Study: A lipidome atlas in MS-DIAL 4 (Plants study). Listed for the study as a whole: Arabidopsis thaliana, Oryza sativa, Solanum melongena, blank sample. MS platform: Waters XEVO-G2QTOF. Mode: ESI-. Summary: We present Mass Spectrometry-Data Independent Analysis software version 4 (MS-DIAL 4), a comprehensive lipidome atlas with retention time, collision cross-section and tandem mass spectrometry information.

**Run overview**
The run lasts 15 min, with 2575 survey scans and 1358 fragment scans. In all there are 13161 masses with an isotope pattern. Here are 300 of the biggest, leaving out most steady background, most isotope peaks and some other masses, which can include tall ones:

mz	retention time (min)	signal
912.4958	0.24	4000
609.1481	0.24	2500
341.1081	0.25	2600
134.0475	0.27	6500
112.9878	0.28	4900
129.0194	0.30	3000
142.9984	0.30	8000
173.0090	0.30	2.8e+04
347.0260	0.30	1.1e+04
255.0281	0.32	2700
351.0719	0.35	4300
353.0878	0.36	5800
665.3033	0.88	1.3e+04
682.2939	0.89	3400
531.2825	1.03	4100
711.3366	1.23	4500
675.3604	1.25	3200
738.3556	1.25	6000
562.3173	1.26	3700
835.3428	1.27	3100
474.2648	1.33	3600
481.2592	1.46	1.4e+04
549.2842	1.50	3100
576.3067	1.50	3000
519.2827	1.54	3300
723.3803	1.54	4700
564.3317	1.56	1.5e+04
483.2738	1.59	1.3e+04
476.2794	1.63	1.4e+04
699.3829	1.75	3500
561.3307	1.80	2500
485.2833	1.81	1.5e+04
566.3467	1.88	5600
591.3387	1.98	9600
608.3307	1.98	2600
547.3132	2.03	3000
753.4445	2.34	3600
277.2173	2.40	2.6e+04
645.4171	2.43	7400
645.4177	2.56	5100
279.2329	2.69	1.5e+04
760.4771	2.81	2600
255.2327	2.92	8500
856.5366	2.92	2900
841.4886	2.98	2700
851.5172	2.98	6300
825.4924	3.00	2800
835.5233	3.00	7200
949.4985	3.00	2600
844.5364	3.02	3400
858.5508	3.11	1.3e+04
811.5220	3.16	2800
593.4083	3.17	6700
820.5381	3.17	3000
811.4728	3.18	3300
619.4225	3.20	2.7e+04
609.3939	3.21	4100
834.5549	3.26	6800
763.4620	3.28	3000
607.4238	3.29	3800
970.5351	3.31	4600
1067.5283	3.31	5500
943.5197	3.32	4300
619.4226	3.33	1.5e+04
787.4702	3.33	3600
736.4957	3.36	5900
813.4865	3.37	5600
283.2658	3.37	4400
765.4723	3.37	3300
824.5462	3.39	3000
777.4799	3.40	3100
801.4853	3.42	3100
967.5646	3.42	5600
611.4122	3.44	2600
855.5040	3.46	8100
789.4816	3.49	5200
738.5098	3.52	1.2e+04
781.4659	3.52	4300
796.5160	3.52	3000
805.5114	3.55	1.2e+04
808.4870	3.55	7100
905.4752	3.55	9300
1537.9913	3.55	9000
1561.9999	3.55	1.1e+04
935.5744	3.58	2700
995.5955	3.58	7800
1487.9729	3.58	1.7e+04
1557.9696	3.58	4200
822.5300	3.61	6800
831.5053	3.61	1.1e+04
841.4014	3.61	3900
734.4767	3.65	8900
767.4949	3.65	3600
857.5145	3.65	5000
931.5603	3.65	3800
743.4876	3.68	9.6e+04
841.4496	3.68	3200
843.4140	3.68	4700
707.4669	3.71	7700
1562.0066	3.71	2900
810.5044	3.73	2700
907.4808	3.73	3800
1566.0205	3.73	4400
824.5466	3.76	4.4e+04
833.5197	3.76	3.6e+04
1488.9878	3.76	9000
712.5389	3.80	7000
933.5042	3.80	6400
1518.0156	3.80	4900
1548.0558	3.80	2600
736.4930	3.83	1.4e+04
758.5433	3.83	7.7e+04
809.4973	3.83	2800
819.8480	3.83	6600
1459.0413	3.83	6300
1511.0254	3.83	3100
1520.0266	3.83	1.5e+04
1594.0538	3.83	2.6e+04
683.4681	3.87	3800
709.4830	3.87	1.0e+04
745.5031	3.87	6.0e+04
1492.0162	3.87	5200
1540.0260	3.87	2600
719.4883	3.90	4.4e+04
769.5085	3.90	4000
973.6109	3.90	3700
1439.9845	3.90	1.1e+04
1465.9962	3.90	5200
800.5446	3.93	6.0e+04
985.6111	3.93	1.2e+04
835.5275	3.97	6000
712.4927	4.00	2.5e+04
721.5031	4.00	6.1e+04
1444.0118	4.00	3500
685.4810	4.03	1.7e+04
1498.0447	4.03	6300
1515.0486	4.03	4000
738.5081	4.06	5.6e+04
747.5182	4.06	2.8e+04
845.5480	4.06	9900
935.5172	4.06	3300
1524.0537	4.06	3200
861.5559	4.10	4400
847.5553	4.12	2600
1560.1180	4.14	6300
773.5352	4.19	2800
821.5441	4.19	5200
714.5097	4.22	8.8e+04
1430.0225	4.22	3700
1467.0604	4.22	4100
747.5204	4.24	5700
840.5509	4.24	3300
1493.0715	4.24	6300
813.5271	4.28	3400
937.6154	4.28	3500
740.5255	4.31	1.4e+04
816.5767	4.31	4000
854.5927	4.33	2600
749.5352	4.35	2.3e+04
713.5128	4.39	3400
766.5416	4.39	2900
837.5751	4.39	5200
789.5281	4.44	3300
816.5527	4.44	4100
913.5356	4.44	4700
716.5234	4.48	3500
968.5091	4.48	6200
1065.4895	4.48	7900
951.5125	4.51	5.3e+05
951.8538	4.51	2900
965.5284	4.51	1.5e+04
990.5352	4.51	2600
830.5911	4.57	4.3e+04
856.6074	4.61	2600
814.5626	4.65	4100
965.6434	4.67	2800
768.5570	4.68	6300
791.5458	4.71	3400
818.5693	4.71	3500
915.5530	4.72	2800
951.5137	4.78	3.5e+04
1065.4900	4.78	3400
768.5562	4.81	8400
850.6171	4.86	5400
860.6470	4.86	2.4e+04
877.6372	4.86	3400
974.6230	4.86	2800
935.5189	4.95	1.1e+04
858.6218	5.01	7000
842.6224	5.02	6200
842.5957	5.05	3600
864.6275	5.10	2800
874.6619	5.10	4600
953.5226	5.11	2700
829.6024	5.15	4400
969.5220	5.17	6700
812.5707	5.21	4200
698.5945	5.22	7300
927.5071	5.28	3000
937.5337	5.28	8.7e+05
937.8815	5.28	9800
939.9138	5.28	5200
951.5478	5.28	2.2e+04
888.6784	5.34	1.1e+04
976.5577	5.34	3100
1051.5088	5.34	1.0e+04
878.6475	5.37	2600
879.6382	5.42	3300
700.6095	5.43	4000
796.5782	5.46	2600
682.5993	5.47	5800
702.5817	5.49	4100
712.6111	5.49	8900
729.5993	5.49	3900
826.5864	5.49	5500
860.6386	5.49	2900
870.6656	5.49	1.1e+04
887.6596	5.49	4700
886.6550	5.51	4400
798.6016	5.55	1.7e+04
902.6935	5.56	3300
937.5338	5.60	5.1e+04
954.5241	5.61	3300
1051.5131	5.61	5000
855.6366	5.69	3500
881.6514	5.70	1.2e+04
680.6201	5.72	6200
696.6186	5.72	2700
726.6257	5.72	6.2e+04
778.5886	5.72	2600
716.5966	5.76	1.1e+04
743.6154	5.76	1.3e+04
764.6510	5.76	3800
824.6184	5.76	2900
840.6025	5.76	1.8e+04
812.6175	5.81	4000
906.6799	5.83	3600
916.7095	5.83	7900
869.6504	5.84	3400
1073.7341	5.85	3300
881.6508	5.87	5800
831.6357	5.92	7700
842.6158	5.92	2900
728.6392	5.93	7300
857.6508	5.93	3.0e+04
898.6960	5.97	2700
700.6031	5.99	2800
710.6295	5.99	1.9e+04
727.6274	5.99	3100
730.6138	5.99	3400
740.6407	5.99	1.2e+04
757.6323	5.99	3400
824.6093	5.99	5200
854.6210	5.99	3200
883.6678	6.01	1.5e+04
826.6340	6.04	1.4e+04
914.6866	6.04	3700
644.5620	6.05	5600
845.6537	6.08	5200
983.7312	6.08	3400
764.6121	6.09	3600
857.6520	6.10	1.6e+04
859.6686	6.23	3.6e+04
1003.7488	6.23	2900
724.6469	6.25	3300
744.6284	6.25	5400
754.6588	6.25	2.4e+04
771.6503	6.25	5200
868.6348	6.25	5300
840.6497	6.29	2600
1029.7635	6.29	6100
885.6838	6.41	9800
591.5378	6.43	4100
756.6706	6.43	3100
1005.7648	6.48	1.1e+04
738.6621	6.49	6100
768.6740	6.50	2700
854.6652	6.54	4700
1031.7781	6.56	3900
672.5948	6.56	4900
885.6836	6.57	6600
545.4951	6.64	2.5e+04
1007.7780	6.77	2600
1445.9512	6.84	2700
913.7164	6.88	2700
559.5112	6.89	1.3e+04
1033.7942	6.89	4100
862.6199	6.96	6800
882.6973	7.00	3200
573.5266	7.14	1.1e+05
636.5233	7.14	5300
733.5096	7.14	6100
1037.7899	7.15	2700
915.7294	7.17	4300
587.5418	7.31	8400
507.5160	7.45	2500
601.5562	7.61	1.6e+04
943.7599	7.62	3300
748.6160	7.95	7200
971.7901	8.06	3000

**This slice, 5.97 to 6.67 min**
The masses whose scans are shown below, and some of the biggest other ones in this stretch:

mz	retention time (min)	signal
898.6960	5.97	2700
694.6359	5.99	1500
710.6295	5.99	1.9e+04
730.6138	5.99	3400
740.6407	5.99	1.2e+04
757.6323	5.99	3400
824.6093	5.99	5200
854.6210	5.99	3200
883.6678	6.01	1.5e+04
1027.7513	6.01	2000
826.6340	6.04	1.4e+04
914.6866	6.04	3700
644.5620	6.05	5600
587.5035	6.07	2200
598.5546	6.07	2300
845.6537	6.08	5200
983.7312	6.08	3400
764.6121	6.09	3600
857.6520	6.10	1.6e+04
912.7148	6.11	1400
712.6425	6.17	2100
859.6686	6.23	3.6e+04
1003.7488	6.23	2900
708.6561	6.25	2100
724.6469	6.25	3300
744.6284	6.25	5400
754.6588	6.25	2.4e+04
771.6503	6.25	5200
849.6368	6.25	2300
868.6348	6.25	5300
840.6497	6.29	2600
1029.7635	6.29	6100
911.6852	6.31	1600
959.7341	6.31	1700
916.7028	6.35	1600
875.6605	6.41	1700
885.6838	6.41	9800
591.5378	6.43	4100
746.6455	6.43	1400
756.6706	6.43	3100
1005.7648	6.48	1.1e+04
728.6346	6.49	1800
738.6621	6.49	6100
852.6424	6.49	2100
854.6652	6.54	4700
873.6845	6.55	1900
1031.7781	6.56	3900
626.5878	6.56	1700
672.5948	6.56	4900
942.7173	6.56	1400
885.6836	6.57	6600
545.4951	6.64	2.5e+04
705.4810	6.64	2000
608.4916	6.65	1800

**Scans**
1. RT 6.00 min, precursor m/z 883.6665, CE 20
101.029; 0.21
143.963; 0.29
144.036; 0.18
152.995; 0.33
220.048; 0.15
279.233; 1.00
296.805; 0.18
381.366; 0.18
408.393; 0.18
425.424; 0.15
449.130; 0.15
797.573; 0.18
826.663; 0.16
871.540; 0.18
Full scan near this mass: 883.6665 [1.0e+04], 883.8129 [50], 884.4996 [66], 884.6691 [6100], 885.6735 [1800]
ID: Ion formula probably C54H91O9-.

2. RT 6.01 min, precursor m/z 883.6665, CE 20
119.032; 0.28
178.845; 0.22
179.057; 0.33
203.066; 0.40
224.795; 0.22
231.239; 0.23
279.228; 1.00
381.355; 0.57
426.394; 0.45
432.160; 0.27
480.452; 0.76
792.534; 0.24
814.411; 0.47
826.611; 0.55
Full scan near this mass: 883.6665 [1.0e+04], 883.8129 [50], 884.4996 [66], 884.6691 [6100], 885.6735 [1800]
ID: Ion formula probably C54H91O9-. This scan alone may not settle the call.

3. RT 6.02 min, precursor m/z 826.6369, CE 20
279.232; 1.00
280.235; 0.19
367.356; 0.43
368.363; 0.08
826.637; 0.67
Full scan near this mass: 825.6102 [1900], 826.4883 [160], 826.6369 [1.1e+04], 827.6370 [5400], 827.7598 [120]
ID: Lipid: PE 18:2_24:0 (C47H90NO8P, [M-H]-).
Annotated peaks: 279.232 C18H31O2-; 367.356 C24H47O2-; 826.637 C47H89NO8P- (precursor)

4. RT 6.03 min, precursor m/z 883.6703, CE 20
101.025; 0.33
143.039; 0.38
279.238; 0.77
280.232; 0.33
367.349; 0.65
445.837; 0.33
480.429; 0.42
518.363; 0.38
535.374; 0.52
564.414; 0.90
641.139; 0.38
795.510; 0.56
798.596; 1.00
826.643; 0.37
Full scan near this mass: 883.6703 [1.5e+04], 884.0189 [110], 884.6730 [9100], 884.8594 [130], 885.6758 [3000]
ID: Ion formula probably C54H91O9-. This scan alone may not settle the call.

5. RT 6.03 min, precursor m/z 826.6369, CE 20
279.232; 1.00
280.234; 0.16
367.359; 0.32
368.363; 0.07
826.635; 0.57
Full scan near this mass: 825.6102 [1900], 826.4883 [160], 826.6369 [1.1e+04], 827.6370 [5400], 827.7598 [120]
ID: phosphatidylethanolamine; PE 18:2_24:0; C47H90NO8P; [M-H]-.
Annotated peaks: 279.232 C18H31O2-; 367.359 C24H47O2-; 826.635 C47H89NO8P- (precursor)

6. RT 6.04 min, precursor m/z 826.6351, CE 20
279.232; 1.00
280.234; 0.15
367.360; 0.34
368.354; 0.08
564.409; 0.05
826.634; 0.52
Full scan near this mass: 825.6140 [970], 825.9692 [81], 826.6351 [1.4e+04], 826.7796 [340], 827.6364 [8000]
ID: Lipid: PE 18:2_24:0 (C47H90NO8P, [M-H]-).
Annotated peaks: 279.232 C18H31O2-; 367.360 C24H47O2-; 368.354 C23H46NO2-; 826.634 C47H89NO8P- (precursor)

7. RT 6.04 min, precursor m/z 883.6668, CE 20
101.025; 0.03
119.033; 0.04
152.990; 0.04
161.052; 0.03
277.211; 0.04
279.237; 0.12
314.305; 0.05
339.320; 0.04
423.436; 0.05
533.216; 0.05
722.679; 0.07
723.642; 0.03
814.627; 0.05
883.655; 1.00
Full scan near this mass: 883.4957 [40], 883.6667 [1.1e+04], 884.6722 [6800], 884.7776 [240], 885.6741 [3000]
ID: Ion formula probably C54H91O9-. This scan alone may not settle the call.

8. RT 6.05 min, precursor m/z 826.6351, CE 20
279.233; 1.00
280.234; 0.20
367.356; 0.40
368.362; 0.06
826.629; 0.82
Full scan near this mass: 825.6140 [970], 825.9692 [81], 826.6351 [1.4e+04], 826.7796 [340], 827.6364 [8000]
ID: [M-H]- of PE 18:2_24:0, C47H90NO8P (rule-based lipid annotation).
Annotated peaks: 279.233 C18H31O2-; 367.356 C24H47O2-; 826.629 C47H89NO8P- (precursor)

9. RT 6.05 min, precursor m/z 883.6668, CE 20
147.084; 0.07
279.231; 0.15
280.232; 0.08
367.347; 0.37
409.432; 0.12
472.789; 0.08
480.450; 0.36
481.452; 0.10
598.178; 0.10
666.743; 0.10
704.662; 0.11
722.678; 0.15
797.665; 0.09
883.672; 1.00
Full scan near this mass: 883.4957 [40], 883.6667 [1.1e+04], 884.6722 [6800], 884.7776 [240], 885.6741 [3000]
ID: Ion formula probably C54H91O9-. This scan alone may not settle the call.

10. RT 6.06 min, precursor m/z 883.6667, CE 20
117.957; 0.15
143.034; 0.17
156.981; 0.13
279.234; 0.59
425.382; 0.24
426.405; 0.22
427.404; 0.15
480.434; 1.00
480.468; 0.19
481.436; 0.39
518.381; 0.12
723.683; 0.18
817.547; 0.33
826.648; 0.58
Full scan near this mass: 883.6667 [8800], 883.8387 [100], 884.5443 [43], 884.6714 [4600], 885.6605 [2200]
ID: Ion formula probably C54H91O9-. This scan alone may not settle the call. (p = 0.70).
Annotated peaks: 143.034 C6H7O4-; 279.234 C18H31O2-; 480.434 C34H56O-•; 480.468 C35H60-•

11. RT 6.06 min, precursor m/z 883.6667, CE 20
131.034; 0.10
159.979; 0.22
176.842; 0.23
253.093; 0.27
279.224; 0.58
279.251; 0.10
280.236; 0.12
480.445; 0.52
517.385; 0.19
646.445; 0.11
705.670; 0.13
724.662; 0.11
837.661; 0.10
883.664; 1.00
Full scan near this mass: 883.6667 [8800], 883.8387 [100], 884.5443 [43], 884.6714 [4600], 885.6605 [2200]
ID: Ion formula probably C54H91O9-. This scan alone may not settle the call.

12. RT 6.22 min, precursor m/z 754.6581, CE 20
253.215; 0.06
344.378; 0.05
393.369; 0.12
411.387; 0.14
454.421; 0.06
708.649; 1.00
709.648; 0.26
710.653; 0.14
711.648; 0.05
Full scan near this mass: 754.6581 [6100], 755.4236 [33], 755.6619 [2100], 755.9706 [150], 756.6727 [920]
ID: The ion is C45H88NO7-. This scan alone may not settle the call. (p = 0.97).
Annotated peaks: 411.387 C29H49N-•; 708.649 C44H86NO5- (loss of CH2O2); 711.648 C44H87O6- (loss of HNCO)

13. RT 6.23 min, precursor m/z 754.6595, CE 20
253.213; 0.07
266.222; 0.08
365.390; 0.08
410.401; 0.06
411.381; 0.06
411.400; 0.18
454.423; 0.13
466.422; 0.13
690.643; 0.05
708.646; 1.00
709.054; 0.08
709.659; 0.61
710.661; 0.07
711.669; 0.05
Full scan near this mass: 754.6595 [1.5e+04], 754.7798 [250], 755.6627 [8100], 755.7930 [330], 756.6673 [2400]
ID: The ion is C45H88NO7-.

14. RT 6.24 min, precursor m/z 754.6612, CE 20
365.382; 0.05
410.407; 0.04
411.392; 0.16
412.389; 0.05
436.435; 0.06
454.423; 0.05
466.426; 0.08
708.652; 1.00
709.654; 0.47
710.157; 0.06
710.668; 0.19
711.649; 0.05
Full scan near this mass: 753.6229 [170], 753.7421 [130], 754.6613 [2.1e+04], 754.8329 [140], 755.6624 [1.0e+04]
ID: The ion is C45H88NO7-. This scan alone may not settle the call. (p = 0.97).
Annotated peaks: 466.426 C29H56NO3-; 708.652 C44H86NO5- (loss of CH2O2); 710.668 C44H88NO5- (loss of CO2); 711.649 C44H87O6- (loss of HNCO)

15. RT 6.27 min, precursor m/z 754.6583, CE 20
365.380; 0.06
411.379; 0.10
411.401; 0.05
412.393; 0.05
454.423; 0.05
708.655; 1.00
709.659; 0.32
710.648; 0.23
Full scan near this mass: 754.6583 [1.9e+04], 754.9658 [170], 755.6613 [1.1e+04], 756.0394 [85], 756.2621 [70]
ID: The ion is C45H88NO7-. (p = 1.00).
Annotated peaks: 365.380 C25H49O-; 411.401 C30H51-; 412.393 C29H50N-; 708.655 C44H86NO5- (loss of CH2O2)

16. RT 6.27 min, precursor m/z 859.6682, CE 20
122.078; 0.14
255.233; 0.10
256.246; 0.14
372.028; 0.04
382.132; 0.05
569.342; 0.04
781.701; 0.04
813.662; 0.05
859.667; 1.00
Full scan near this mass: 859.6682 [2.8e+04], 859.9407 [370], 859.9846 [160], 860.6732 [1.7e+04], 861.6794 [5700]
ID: Ion formula probably C52H91O9-.

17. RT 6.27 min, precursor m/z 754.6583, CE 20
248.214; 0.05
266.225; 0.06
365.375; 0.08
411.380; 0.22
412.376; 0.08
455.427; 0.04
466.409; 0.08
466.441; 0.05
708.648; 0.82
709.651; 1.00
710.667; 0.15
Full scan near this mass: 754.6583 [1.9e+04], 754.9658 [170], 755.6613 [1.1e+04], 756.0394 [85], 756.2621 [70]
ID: The ion is C45H88NO7-. This scan alone may not settle the call. Much of the strong signal is not assigned to this ion.

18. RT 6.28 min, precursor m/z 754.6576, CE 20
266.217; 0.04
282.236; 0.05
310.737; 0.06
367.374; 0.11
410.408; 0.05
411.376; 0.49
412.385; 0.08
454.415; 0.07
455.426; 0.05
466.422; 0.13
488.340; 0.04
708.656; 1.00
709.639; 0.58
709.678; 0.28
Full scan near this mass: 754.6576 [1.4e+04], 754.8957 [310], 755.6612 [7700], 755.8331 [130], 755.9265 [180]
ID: The ion is C45H88NO7-. This scan alone may not settle the call.

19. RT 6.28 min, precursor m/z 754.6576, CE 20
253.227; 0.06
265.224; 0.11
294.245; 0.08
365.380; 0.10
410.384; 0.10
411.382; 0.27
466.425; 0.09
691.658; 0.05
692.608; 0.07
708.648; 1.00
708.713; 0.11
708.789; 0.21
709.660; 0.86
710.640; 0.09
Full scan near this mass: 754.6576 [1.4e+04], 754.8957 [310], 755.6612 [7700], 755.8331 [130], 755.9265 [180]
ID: The ion is C45H88NO7-. (p = 0.99). Class: Sphingolipids.
Annotated peaks: 294.245 C18H32NO2-; 365.380 C25H49O-; 411.382 C26H51O3-; 466.425 C29H56NO3-; 708.648 C44H86NO5- (loss of CH2O2)

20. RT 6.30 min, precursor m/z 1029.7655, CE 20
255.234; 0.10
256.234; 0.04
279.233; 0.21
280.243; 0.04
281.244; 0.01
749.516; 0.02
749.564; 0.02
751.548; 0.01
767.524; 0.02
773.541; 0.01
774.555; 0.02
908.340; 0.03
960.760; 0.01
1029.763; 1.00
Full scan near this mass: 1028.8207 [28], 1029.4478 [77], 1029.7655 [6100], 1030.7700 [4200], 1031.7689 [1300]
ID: Ion formula probably C61H105O12-. (p = 0.62).
Annotated peaks: 255.234 C16H31O2-; 279.233 C18H31O2-; 751.548 C47H75O7-; 773.541 C42H77O12-; 1029.763 C61H105O12- (precursor)
Possible structures for C61H106O12 [M-H]- (probability): CCCCCC=CCC=CCCCCCCCC(=O)OCC(COC1OC(C(=O)O)C(O)C(O)C1OC(=O)CCCCCCCCCCCCCCC)OC(=O)CCCCCCCC=CCC=CCCCCC (0.15); CCCCCC=CCC=CCCCCCCCC(=O)OCC(COC1OC(C(=O)O)C(O)C(O)C1OC(=O)CCCCCCCC=CCC=CCCCCC)OC(=O)CCCCCCCCCCCCCCC (0.05); CCCC=CCC=CCCCCCCCC(=O)OC(COC(=O)CCCCCCCC=CCC=CCCCCC)COC1OC(C(=O)O)C(O)C(O)C1OC(=O)CCCCCCCCCCCCCCCCC (0.03); CCCC=CCC=CCCCCCCCC(=O)OC1C(OCC(COC(=O)CCCCCCCC=CCC=CCCCCC)OC(=O)CCCCCCCCCCCCCCCCC)OC(C(=O)O)C(O)C1O (0.03); CCCCCC=CCC=CCCCCCCCCCC(=O)OC1C(OCC(COC(=O)CCCCCCCC=CCC=CCCCCC)OC(=O)CCCCCCCCCCCCC)OC(C(=O)O)C(O)C1O (0.03); something else (0.71)

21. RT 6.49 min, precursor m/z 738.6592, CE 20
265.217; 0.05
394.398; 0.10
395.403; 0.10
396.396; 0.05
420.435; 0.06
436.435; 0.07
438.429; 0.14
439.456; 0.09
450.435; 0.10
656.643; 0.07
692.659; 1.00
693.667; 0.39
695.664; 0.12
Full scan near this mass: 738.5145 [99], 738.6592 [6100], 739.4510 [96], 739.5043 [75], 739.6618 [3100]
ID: The ion is C45H88NO6-. (p = 0.99).
Annotated peaks: 265.217 C17H29O2-; 438.429 C28H56NO2-; 692.659 C44H86NO4- (loss of CH2O2)

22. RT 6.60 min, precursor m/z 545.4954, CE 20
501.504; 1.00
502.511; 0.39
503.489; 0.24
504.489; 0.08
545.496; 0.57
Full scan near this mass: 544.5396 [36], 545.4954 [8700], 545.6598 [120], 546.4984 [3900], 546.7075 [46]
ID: C36H65O3-; most likely C36H66O3 as [M-H]-. No structure assigned. (p = 0.98).
Annotated peaks: 501.504 C35H65O- (loss of CO2); 545.496 C36H65O3- (precursor)
Possible structures for C36H66O3 [M-H]- (probability): CCCCCCCCCCCCCCCCCCCCCCCCCCCCCCCc1cc(O)cc(=O)o1 (in silico) (0.12); something else (0.88)

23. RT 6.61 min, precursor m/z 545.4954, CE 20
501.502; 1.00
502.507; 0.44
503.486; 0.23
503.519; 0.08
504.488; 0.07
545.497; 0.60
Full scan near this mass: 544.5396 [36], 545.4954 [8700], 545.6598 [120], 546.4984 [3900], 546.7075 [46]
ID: C36H65O3-; most likely C36H66O3 as [M-H]-. No structure assigned. (p = 0.98).
Annotated peaks: 501.502 C35H65O- (loss of CO2); 503.486 C34H63O2- (loss of C2H2O); 545.497 C36H65O3- (precursor)
Possible structures for C36H66O3 [M-H]- (probability): CCCCCCCCCCCCCCCCCCCCCCCCCCCCCCCc1cc(O)cc(=O)o1 (in silico) (0.12); something else (0.88)

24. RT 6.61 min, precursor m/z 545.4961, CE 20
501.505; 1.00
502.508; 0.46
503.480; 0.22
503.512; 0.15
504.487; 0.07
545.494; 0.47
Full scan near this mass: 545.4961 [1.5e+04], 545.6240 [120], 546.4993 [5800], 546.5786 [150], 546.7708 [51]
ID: C36H65O3-; most likely C36H66O3 as [M-H]-. No structure assigned. (p = 0.94).
Annotated peaks: 501.505 C35H65O- (loss of CO2); 503.480 C34H63O2- (loss of C2H2O); 545.494 C36H65O3- (precursor)
Possible structures for C36H66O3 [M-H]- (probability): CCCCCCCCCCCCCCCCCCCCCCCCCCCCCCCc1cc(O)cc(=O)o1 (in silico) (0.12); something else (0.88)

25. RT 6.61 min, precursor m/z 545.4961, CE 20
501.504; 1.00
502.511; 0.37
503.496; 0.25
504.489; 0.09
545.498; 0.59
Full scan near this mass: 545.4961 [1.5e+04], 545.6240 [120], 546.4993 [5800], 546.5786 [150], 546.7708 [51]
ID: C36H65O3-; most likely C36H66O3 as [M-H]-. No structure assigned. (p = 0.98).
Annotated peaks: 501.504 C35H65O- (loss of CO2); 545.498 C36H65O3- (precursor)
Possible structures for C36H66O3 [M-H]- (probability): CCCCCCCCCCCCCCCCCCCCCCCCCCCCCCCc1cc(O)cc(=O)o1 (in silico) (0.12); something else (0.88)

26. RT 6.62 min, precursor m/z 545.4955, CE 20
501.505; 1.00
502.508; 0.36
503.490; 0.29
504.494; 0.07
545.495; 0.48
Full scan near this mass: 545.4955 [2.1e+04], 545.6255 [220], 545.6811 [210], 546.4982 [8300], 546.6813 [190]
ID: C36H65O3-; most likely C36H66O3 as [M-H]-. No structure assigned. (p = 0.98).
Annotated peaks: 501.505 C35H65O- (loss of CO2); 545.495 C36H65O3- (precursor)
Possible structures for C36H66O3 [M-H]- (probability): CCCCCCCCCCCCCCCCCCCCCCCCCCCCCCCc1cc(O)cc(=O)o1 (in silico) (0.12); something else (0.88)

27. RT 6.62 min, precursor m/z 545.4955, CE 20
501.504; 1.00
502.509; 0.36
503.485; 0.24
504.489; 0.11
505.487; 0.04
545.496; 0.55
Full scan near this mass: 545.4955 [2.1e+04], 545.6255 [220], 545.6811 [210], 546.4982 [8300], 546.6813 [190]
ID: C36H65O3-; most likely C36H66O3 as [M-H]-. No structure assigned. (p = 0.98).
Annotated peaks: 501.504 C35H65O- (loss of CO2); 503.485 C34H63O2- (loss of C2H2O); 545.496 C36H65O3- (precursor)
Possible structures for C36H66O3 [M-H]- (probability): CCCCCCCCCCCCCCCCCCCCCCCCCCCCCCCc1cc(O)cc(=O)o1 (in silico) (0.12); something else (0.88)

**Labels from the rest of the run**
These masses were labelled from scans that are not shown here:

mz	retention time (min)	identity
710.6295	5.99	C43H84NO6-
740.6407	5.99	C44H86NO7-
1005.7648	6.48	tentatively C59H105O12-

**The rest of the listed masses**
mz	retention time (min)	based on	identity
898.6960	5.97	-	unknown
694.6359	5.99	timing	probably [M-H]- of the molecule that gives 740.6407 (C43H85NO5)
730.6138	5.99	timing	probably [M+Cl]- of the molecule that gives 740.6407 (C43H85NO5)
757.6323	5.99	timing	probably [M+NO3]- of the molecule that gives 740.6407 (C43H85NO5)
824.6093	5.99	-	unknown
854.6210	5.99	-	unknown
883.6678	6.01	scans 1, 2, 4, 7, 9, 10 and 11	tentatively C54H91O9-
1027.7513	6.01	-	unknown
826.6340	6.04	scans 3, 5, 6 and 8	PE 18:2_24:0, C47H90NO8P [M-H]-
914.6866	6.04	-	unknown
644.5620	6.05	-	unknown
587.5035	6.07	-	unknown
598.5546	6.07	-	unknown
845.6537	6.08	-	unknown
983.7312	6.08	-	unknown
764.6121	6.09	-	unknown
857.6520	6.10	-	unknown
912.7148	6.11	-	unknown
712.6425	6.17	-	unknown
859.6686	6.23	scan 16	tentatively C52H91O9-
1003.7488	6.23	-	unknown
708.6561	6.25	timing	probably [M-H]- of the molecule that gives 754.6588 (C44H87NO5)
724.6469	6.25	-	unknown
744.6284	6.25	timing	probably [M+Cl]- of the molecule that gives 754.6588 (C44H87NO5)
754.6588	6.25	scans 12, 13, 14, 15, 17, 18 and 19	probably C45H88NO7-, which with 708.6561, 744.6284 and 771.6503 fits [M+HCOO]- of C44H87NO5
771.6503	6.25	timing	probably [M+NO3]- of the molecule that gives 754.6588 (C44H87NO5)
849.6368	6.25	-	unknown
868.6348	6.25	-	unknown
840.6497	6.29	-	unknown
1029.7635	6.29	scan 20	tentatively C61H105O12-
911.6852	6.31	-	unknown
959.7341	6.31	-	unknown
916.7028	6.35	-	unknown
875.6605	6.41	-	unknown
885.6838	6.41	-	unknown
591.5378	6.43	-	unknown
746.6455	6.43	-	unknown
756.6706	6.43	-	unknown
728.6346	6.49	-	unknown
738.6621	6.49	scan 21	C45H88NO6-
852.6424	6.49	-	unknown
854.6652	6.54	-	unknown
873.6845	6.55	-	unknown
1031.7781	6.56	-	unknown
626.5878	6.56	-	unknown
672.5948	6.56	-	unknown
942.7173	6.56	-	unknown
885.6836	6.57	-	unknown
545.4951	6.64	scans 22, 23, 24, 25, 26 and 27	probably C36H66O3 [M-H]-
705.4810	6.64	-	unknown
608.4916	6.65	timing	probably [M+NO3]- of the molecule that gives 545.4951 (C36H66O3)

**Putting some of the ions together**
- At 5.99 min, 4 masses probably come from one molecule, C43H85NO5: 740.6407 [M+HCOO]-, 694.6359 [M-H]-, 730.6138 [M+Cl]- and 757.6323 [M+NO3]-.
- At 6.25 min, 4 masses probably come from one molecule, C44H87NO5: 754.6588 [M+HCOO]-, 708.6561 [M-H]-, 744.6284 [M+Cl]- and 771.6503 [M+NO3]-.
- At 6.64 min, 2 masses probably come from one molecule, C36H66O3: 545.4951 [M-H]- and 608.4916 [M+NO3]-.